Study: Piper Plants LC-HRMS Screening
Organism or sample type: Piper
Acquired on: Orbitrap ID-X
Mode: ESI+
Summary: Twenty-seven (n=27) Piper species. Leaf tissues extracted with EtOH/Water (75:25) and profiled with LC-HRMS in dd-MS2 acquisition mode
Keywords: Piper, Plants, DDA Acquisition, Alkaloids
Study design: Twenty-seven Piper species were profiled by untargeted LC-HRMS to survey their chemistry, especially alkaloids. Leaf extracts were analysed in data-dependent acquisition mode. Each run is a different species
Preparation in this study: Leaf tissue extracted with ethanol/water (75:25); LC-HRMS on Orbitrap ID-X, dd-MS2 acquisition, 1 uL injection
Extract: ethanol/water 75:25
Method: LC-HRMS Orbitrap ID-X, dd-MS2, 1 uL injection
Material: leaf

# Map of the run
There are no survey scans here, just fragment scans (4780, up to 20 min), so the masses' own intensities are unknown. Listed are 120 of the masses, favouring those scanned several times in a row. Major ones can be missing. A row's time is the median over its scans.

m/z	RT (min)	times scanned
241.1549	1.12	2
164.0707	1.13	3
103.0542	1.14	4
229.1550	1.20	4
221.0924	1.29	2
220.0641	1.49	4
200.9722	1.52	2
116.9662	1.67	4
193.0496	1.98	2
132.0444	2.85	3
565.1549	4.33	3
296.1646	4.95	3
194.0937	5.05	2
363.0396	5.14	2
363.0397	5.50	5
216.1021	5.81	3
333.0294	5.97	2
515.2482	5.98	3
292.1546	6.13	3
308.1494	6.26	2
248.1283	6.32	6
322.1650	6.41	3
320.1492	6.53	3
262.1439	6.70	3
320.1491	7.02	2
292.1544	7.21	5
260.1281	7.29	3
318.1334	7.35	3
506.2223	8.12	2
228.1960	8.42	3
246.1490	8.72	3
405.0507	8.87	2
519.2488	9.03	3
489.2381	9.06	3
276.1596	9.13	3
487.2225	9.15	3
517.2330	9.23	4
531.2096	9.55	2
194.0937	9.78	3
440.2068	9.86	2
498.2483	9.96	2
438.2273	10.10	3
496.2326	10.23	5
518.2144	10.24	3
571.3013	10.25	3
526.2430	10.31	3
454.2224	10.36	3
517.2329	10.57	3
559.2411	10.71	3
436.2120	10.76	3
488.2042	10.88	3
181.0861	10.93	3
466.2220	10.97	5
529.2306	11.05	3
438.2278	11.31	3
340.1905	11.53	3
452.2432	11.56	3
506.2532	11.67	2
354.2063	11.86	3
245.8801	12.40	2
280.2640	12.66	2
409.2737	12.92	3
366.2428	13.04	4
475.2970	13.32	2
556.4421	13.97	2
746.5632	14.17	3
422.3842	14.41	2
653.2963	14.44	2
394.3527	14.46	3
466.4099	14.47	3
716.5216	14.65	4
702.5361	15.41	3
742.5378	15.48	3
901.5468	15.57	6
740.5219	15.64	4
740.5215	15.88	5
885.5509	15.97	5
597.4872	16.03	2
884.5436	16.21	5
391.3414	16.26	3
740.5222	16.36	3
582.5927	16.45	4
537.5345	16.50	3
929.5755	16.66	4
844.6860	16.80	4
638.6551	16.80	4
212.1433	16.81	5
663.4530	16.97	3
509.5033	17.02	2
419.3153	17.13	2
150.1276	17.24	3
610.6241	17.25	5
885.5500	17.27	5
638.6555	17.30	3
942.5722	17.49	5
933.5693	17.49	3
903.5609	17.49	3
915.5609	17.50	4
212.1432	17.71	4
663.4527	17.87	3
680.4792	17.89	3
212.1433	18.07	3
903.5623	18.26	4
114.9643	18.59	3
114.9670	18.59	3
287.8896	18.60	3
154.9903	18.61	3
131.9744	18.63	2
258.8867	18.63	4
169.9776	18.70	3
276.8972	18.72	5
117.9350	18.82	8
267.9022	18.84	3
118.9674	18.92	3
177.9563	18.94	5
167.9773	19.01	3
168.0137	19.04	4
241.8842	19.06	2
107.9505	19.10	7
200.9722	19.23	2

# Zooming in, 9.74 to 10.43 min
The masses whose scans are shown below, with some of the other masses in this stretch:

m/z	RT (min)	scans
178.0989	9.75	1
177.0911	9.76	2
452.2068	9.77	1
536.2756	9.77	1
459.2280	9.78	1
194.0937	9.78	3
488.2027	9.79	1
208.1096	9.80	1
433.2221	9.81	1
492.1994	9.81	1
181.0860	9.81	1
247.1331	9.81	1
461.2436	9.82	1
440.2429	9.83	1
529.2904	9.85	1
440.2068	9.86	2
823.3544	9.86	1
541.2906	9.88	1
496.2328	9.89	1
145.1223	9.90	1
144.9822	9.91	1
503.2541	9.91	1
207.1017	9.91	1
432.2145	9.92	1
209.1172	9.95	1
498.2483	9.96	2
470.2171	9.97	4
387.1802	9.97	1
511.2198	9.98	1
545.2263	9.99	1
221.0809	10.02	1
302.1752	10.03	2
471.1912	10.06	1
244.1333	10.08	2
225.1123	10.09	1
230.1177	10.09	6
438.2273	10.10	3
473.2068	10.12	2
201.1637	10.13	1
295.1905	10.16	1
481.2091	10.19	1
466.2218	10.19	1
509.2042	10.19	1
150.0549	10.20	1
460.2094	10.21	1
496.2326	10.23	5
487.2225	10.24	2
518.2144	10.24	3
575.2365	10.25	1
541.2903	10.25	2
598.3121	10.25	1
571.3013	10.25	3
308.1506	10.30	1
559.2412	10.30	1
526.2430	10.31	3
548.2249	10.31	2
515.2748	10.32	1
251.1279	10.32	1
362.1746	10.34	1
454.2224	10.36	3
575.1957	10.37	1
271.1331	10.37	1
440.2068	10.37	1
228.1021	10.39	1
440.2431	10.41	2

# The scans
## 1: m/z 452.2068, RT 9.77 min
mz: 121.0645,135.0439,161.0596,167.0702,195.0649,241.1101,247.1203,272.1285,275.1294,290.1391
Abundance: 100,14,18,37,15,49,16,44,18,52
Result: Ion formula probably C26H30NO6+. This ion alone may not settle the call.
Peak formulas, by exact mass:
290.1391 C16H20NO4+
275.1294 C19H17NO+•
272.1285 C16H18NO3+
247.1203 C14H17NO3+•
241.1101 C15H15NO2+•
195.0649 C10H11O4+
167.0702 C9H11O3+
161.0596 C10H9O2+
135.0439 C8H7O2+
121.0645 C8H9O+

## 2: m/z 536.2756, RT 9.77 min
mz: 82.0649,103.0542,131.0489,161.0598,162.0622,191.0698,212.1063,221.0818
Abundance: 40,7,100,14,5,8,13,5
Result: By mass alone: 103.0542 C8H7+, 82.0649 C5H8N+. No confident formula. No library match.

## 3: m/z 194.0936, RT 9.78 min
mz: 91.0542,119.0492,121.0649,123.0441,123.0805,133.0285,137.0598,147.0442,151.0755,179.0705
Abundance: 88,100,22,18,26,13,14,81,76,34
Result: Precursor ion composition C11H14O3+; no structure assigned.
Peak formulas, by exact mass:
179.0705 C10H11O3+
151.0755 C9H11O2+
147.0442 C9H7O2+
137.0598 C8H9O2+
133.0285 C8H5O2+
123.0805 C8H11O+
123.0441 C7H7O2+
121.0649 C8H9O+
119.0492 C8H7O+
91.0542 C7H7+

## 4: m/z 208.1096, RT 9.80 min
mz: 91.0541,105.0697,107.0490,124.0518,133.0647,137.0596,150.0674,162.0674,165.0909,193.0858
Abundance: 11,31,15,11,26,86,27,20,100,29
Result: Putatively alpha-Asarone (C12H16O3, [M]+): CC=Cc1cc(OC)c(OC)cc1OC.
Peak formulas, by exact mass:
193.0858 C11H13O3+
165.0909 C10H13O2+
162.0674 C10H10O2+•
150.0674 C9H10O2+•
137.0596 C8H9O2+
133.0647 C9H9O+
124.0518 C7H8O2+•
107.0490 C7H7O+
105.0697 C8H9+
91.0541 C7H7+ benzyl/tropylium

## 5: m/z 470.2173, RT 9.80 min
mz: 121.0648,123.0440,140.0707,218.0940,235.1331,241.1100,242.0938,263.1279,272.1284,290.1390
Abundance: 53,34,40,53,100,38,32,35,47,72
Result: Ion formula probably C26H32NO7+.
Peak formulas, by exact mass:
290.1390 C16H20NO4+
272.1284 C16H18NO3+
263.1279 C15H19O4+
242.0938 C15H14O3+•
241.1100 C15H15NO2+•
235.1331 C14H19O3+
218.0940 C13H14O3+•
140.0707 C7H10NO2+
123.0440 C7H7O2+
121.0648 C8H9O+

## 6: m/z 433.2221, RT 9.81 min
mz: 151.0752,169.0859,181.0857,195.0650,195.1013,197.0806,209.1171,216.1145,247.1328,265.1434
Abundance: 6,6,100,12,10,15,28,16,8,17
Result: 3,4-dimethyl-2,5-bis(3,4,5-trimethoxyphenyl)oxolane, C24H32O7, [M+H]+, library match (level 2). SMILES COc1cc(C2OC(c3cc(OC)c(OC)c(OC)c3)C(C)C2C)cc(OC)c1OC.
Peak formulas, by exact mass:
265.1434 C15H21O4+ from *C1OC(c2cc(OC)c(OC)c(OC)c2)C(C)C1C
247.1328 C15H19O3+
216.1145 C14H16O2+•
209.1171 C12H17O3+
197.0806 C10H13O4+
195.1013 C11H15O3+
195.0650 C10H11O4+
181.0857 C10H13O3+
169.0859 C9H13O3+ from *c1cc(OC)c(OC)c(OC)c1
151.0752 C9H11O2+

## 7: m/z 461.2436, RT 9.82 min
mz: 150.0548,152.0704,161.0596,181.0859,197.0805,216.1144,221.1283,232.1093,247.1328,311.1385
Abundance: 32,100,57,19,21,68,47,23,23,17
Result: Ion formula probably C28H33N2O4+.
Peak formulas, by exact mass:
311.1385 C18H19N2O3+
247.1328 C15H19O3+
232.1093 C14H16O3+•
221.1283 C12H17N2O2+
216.1144 C14H16O2+•
197.0805 C10H13O4+
181.0859 C10H13O3+
161.0596 C10H9O2+
152.0704 C8H10NO2+
150.0548 C8H8NO2+

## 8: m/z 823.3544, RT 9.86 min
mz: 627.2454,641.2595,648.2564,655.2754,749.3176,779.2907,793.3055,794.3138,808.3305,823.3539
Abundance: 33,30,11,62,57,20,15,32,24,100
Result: No confident formula. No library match.

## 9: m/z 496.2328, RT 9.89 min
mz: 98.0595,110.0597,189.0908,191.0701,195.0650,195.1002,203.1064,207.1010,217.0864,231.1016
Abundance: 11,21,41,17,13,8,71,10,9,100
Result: The ion is C28H34NO7+.
Peak formulas, by exact mass:
231.1016 C14H15O3+
217.0864 C13H13O3+
207.1010 C12H15O3+
203.1064 C13H15O2+
195.1002 C11H15O3+
195.0650 C10H11O4+
191.0701 C11H11O3+
189.0908 C12H13O2+
110.0597 C6H8NO+
98.0595 C5H8NO+

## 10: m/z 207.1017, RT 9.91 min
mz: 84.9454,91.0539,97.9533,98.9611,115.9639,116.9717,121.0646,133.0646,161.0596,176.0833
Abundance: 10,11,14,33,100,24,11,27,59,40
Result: The ion is C12H15O3+. This scan alone may not settle the call. Some main peaks are unassigned, so the spectrum may be mixed.

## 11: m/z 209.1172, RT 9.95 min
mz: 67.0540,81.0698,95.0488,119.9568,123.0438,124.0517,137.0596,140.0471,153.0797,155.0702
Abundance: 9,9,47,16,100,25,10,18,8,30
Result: The ion is C12H17O3+.
Peak formulas, by exact mass:
155.0702 C8H11O3+
140.0471 C7H8O3+•
137.0596 C8H9O2+
124.0517 C7H8O2+•
123.0438 C7H7O2+
95.0488 C6H7O+
81.0698 C6H9+
67.0540 C5H7+

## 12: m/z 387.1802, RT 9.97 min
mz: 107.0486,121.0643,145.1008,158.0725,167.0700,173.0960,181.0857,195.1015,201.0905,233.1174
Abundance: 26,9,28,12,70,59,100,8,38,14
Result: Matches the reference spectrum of Fragransin B2. Formula C22H28O7, ion [M+H-H2O]+, structure COc1cc(C2OC(c3cc(OC)c(O)c(OC)c3)C(C)C2C)cc(OC)c1O.
Peak formulas, by exact mass:
233.1174 C14H17O3+
201.0905 C13H13O2+
195.1015 C11H15O3+
181.0857 C10H13O3+
173.0960 C12H13O+
167.0700 C9H11O3+
158.0725 C11H10O+•
145.1008 C11H13+
121.0643 C8H9O+
107.0486 C7H7O+

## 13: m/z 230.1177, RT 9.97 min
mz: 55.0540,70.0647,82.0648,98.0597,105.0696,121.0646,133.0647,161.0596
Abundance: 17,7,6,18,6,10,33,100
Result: The ion is C14H16NO2+.
Peak formulas, by exact mass:
161.0596 C10H9O2+
133.0647 C9H9O+
121.0646 C8H9O+
105.0696 C8H9+
98.0597 C5H8NO+
82.0648 C5H8N+
70.0647 C4H8N+
55.0540 C4H7+

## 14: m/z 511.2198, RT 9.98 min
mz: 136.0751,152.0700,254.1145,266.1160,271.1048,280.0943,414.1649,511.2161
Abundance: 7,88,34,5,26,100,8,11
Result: By mass alone: 152.0700 C8H10NO2+, 136.0751 C8H10NO+. No confident formula. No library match.

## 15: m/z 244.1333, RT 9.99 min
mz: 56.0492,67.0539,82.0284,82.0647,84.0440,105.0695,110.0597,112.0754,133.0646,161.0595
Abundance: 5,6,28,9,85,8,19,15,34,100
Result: The ion is C15H18NO2+.
Peak formulas, by exact mass:
161.0595 C10H9O2+
133.0646 C9H9O+
112.0754 C6H10NO+
110.0597 C6H8NO+
105.0695 C8H9+
84.0440 C4H6NO+
82.0647 C5H8N+
82.0284 C4H4NO+
67.0539 C5H7+
56.0492 C3H6N+

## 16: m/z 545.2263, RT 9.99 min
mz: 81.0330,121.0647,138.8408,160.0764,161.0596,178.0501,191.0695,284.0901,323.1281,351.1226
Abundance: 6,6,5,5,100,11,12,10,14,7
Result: By mass alone: 121.0647 C8H9O+, 81.0330 C5H5O+. No confident formula. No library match.

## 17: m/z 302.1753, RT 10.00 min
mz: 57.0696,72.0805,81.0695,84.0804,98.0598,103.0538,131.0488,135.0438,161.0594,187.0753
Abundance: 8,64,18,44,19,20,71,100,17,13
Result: Level 3: related to the [M+H]+ ion of piperettine, O=C(CCCCC=Cc1ccc2c(c1)OCO2)N1CCCCC1, with -CH2 (-14.0157 Da). Likely C18H23NO3, observed as [M+H]+. Treat the relationship as a lead only.
Peak formulas, by exact mass:
187.0753 C12H11O2+
135.0438 C8H7O2+
131.0488 C9H7O+
98.0598 C5H8NO+
84.0804 C5H10N+
81.0695 C6H9+
72.0805 C4H10N+

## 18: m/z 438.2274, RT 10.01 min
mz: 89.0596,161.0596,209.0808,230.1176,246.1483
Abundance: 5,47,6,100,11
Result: The ion is C26H32NO5+.
Peak formulas, by exact mass:
246.1483 C15H20NO2+
230.1176 C14H16NO2+
209.0808 C11H13O4+
161.0596 C10H9O2+

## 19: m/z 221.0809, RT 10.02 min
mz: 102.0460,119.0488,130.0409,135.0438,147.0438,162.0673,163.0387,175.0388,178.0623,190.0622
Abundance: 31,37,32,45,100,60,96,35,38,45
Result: The ion is C12H13O4+.
Peak formulas, by exact mass:
190.0622 C11H10O3+•
178.0623 C10H10O3+•
175.0388 C10H7O3+
163.0387 C9H7O3+
162.0673 C10H10O2+•
147.0438 C9H7O2+
135.0438 C8H7O2+
130.0409 C9H6O+•
119.0488 C8H7O+
102.0460 C8H6+•

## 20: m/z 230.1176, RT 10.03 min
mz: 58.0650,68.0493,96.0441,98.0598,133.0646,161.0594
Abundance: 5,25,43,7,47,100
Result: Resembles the [M+H]+ spectrum of Piperlotine A (COc1ccc(C=CC(=O)N2CCCC2)cc1, m/z 232.1332); the precursor differs by -H2. So [M+H]+ of C14H15NO2. Suggests two fewer hydrogens (one more ring or double bond). The formula is firmer than the structure.
Peak formulas, by exact mass:
161.0594 C10H9O2+
133.0646 C9H9O+
98.0598 C5H8NO+
96.0441 C5H6NO+
68.0493 C4H6N+

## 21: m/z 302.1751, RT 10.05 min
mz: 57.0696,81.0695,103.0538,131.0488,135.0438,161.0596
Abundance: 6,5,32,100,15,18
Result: The ion is C18H24NO3+.
Peak formulas, by exact mass:
161.0596 C10H9O2+
135.0438 C8H7O2+
131.0488 C9H7O+
103.0538 C8H7+
81.0695 C6H9+
57.0696 C4H9+

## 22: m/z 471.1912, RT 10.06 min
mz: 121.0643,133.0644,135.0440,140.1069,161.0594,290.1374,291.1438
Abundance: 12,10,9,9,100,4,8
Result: Ion formula probably C28H27N2O5+.
Peak formulas, by exact mass:
290.1374 C16H20NO4+
161.0594 C10H9O2+
140.1069 C8H14NO+
135.0440 C8H7O2+
133.0644 C9H9O+
121.0643 C8H9O+

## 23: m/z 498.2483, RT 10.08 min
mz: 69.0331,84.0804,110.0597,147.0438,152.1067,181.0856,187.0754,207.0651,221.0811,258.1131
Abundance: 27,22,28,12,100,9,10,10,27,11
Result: Formula candidates: C28H36NO7+, score 0.85. Assuming C28H36NO7+: assigned ions: 221.0811 C12H13O4+, 207.0651 C11H11O4+, 187.0754 C12H11O2+, 181.0856 C10H13O3+, 152.1067 C9H14NO+, 147.0438 C9H7O2+, 110.0597 C6H8NO+, 84.0804 C5H10N+, 69.0331 C4H5O+. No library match.

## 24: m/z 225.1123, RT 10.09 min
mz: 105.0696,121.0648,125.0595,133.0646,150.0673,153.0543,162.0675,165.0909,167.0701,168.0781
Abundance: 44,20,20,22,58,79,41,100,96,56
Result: The ion is C12H17O4+.
Peak formulas, by exact mass:
168.0781 C9H12O3+•
167.0701 C9H11O3+
165.0909 C10H13O2+
162.0675 C10H10O2+•
153.0543 C8H9O3+
150.0673 C9H10O2+•
133.0646 C9H9O+
125.0595 C7H9O2+
121.0648 C8H9O+
105.0696 C8H9+

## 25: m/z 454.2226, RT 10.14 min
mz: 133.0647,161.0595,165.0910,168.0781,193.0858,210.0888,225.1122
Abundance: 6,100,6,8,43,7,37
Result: The ion is C26H32NO6+.
Peak formulas, by exact mass:
225.1122 C12H17O4+
193.0858 C11H13O3+
165.0910 C10H13O2+
161.0595 C10H9O2+
133.0647 C9H9O+

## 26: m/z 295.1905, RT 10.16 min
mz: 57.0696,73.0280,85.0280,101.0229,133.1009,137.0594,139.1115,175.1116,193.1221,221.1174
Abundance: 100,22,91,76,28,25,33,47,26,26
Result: The ion is C17H27O4+.
Peak formulas, by exact mass:
221.1174 C13H17O3+
193.1221 C12H17O2+
175.1116 C12H15O+
139.1115 C9H15O+
137.0594 C8H9O2+
133.1009 C10H13+
101.0229 C4H5O3+
85.0280 C4H5O2+
73.0280 C3H5O2+
57.0696 C4H9+

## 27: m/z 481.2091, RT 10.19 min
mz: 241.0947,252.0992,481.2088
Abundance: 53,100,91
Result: Likely formula C14H15NO2 ([2M+Na]+, ion C28H30N2NaO4+). This ion alone may not settle the call.
Peak formulas, by exact mass:
481.2088 precursor
252.0992 C14H15NNaO2+
241.0947 C12H14N2NaO2+

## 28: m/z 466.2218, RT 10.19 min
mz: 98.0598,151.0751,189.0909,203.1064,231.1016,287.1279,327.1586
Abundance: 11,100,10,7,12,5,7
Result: Ion formula probably C27H32NO6+.
Peak formulas, by exact mass:
327.1586 C20H23O4+
287.1279 C17H19O4+
231.1016 C14H15O3+
203.1064 C13H15O2+
189.0909 C12H13O2+
151.0751 C9H11O2+
98.0598 C5H8NO+

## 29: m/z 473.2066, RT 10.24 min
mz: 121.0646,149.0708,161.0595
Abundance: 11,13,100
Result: Ion formula probably C28H29N2O5+.
Peak formulas, by exact mass:
161.0595 C10H9O2+
149.0708 C8H9N2O+
121.0646 C8H9O+

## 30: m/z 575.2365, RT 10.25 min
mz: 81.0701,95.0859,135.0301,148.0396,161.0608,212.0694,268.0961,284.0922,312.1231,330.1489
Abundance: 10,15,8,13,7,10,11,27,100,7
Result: By mass alone: 135.0301 C5H3N4O+, 95.0859 C7H11+, 81.0701 C6H9+. No confident formula. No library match.

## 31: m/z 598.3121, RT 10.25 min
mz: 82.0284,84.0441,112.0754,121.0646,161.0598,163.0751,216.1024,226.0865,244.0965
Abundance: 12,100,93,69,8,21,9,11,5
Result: By mass alone: 121.0646 C8H9O+, 112.0754 C6H10NO+, 84.0441 C4H6NO+, 82.0284 C4H4NO+. Formula candidates: C32H44N3O8+, score 0.40. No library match.

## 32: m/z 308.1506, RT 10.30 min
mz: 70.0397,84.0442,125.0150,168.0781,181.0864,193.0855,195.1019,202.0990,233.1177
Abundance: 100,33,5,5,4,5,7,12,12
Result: Mass differences fit C2H5NO2 to 233.1177. By mass alone: 84.0442 C4H6NO+, 70.0397 C2H4N3+. No confident formula. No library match.

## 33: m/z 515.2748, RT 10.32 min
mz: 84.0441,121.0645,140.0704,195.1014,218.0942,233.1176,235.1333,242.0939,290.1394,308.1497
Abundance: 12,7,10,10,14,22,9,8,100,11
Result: By mass alone: 140.0704 C7H10NO2+, 121.0645 C8H9O+, 84.0441 C4H6NO+. No confident formula. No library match.

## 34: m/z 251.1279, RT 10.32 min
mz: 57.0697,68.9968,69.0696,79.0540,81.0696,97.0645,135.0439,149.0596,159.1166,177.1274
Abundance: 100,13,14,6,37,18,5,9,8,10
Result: Likely formula C14H18O4 ([M+H]+, ion C14H19O4+).
Chance of each structure for C14H18O4 [M+H]+:
0.10 3,6-ditert-butylfuro[3,2-b]furan-2,5-dione, CC(C)(C)C1=C2OC(=O)C(C(C)(C)C)=C2OC1=O
0.07 1,4-ditert-butylfuro[3,4-c]furan-3,6-dione, CC(C)(C)C1=C2C(=O)OC(C(C)(C)C)=C2C(=O)O1
0.06 C=CC1(C)COC(=O)C12OC(C(C)CC)=CC2=O
0.77 other
Peak formulas, by exact mass:
177.1274 C12H17O+
159.1166 C12H15+
149.0596 C9H9O2+
135.0439 C8H7O2+
97.0645 C6H9O+
81.0696 C6H9+
79.0540 C6H7+
69.0696 C5H9+
68.9968 C3HO2+
57.0697 C4H9+

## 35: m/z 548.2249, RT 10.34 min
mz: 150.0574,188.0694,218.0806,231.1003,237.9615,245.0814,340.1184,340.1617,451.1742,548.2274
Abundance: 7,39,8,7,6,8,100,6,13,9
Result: Ion formula probably C29H35NNaO8+. This scan alone may not settle the call.
Peak formulas, by exact mass:
548.2274 precursor
451.1742 C26H27O7+
340.1184 C19H18NO5+
231.1003 C14H15O3+
218.0806 C12H12NO3+
188.0694 C11H10NO2+

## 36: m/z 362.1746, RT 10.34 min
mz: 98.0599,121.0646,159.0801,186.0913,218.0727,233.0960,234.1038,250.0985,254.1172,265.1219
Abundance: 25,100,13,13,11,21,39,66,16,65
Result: Precursor ion composition C23H24NO3+; no structure assigned.
Peak formulas, by exact mass:
265.1219 C18H17O2+
254.1172 C16H16NO2+
250.0985 C17H14O2+•
234.1038 C17H14O+•
233.0960 C17H13O+
218.0727 C16H10O+•
186.0913 C12H12NO+
159.0801 C11H11O+
121.0646 C8H9O+
98.0599 C5H8NO+

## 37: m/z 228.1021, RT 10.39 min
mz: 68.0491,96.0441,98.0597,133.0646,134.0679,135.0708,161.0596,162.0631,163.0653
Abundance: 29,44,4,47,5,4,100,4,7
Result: The ion is C14H14NO2+.
Peak formulas, by exact mass:
161.0596 C10H9O2+
133.0646 C9H9O+
98.0597 C5H8NO+
96.0441 C5H6NO+
68.0491 C4H6N+

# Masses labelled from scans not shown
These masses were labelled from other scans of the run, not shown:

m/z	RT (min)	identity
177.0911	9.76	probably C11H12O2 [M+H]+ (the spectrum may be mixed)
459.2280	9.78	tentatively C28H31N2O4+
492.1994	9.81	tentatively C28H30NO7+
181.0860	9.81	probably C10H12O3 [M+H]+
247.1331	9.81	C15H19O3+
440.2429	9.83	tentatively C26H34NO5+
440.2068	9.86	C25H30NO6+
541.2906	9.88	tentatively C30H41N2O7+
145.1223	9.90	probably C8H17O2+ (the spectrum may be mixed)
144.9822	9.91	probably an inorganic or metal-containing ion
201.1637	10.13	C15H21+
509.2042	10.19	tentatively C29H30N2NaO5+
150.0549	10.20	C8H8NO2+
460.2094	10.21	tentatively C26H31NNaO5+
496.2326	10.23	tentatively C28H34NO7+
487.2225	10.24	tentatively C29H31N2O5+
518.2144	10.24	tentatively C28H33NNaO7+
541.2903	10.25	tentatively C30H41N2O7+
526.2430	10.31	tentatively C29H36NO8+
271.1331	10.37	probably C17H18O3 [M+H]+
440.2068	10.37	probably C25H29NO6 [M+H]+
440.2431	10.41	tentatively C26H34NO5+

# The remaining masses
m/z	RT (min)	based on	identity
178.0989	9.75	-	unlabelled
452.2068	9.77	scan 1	tentatively C26H30NO6+
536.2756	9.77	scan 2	unlabelled
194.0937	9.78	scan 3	C11H14O3+
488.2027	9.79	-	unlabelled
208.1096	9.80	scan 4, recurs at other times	putatively alpha-Asarone, C12H16O3 [M]+ (perhaps background, or a peak's tail)
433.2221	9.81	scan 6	putatively 3,4-dimethyl-2,5-bis(3,4,5-trimethoxyphenyl)oxolane, C24H32O7 [M+H]+
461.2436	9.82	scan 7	tentatively C28H33N2O4+
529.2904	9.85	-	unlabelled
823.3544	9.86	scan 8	unlabelled
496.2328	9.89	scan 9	C28H34NO7+
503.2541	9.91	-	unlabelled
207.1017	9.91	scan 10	probably C12H15O3+ (the spectrum may be mixed)
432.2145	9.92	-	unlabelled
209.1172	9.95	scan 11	C12H17O3+
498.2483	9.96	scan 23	unlabelled
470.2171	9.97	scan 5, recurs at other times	tentatively C26H32NO7+ (perhaps background, or a peak's tail)
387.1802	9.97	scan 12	putatively Fragransin B2, C22H28O7 [M+H-H2O]+
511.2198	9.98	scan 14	unlabelled
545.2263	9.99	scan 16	unlabelled
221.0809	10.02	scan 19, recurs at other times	C12H13O4+ (perhaps background, or a peak's tail)
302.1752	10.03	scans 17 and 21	probably C18H23NO3 [M+H]+
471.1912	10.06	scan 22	tentatively C28H27N2O5+
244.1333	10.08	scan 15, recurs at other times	C15H18NO2+ (perhaps background, or a peak's tail)
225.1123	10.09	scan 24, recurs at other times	C12H17O4+ (perhaps background, or a peak's tail)
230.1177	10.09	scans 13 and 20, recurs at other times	probably C14H15NO2 [M+H]+ (perhaps background, or a peak's tail)
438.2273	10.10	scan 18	C26H32NO5+
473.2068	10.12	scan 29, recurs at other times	tentatively C28H29N2O5+ (perhaps background, or a peak's tail)
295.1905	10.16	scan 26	C17H27O4+
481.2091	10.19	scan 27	probably C14H15NO2 [2M+Na]+
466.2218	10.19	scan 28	tentatively C27H32NO6+
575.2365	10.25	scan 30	unlabelled
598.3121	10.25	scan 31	unlabelled
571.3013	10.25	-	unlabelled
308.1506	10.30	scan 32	unlabelled
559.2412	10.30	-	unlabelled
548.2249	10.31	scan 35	tentatively C29H35NNaO8+
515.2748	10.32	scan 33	unlabelled
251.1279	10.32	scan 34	probably C14H18O4 [M+H]+
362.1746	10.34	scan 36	C23H24NO3+
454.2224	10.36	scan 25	C26H32NO6+
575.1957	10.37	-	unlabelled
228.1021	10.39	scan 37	C14H14NO2+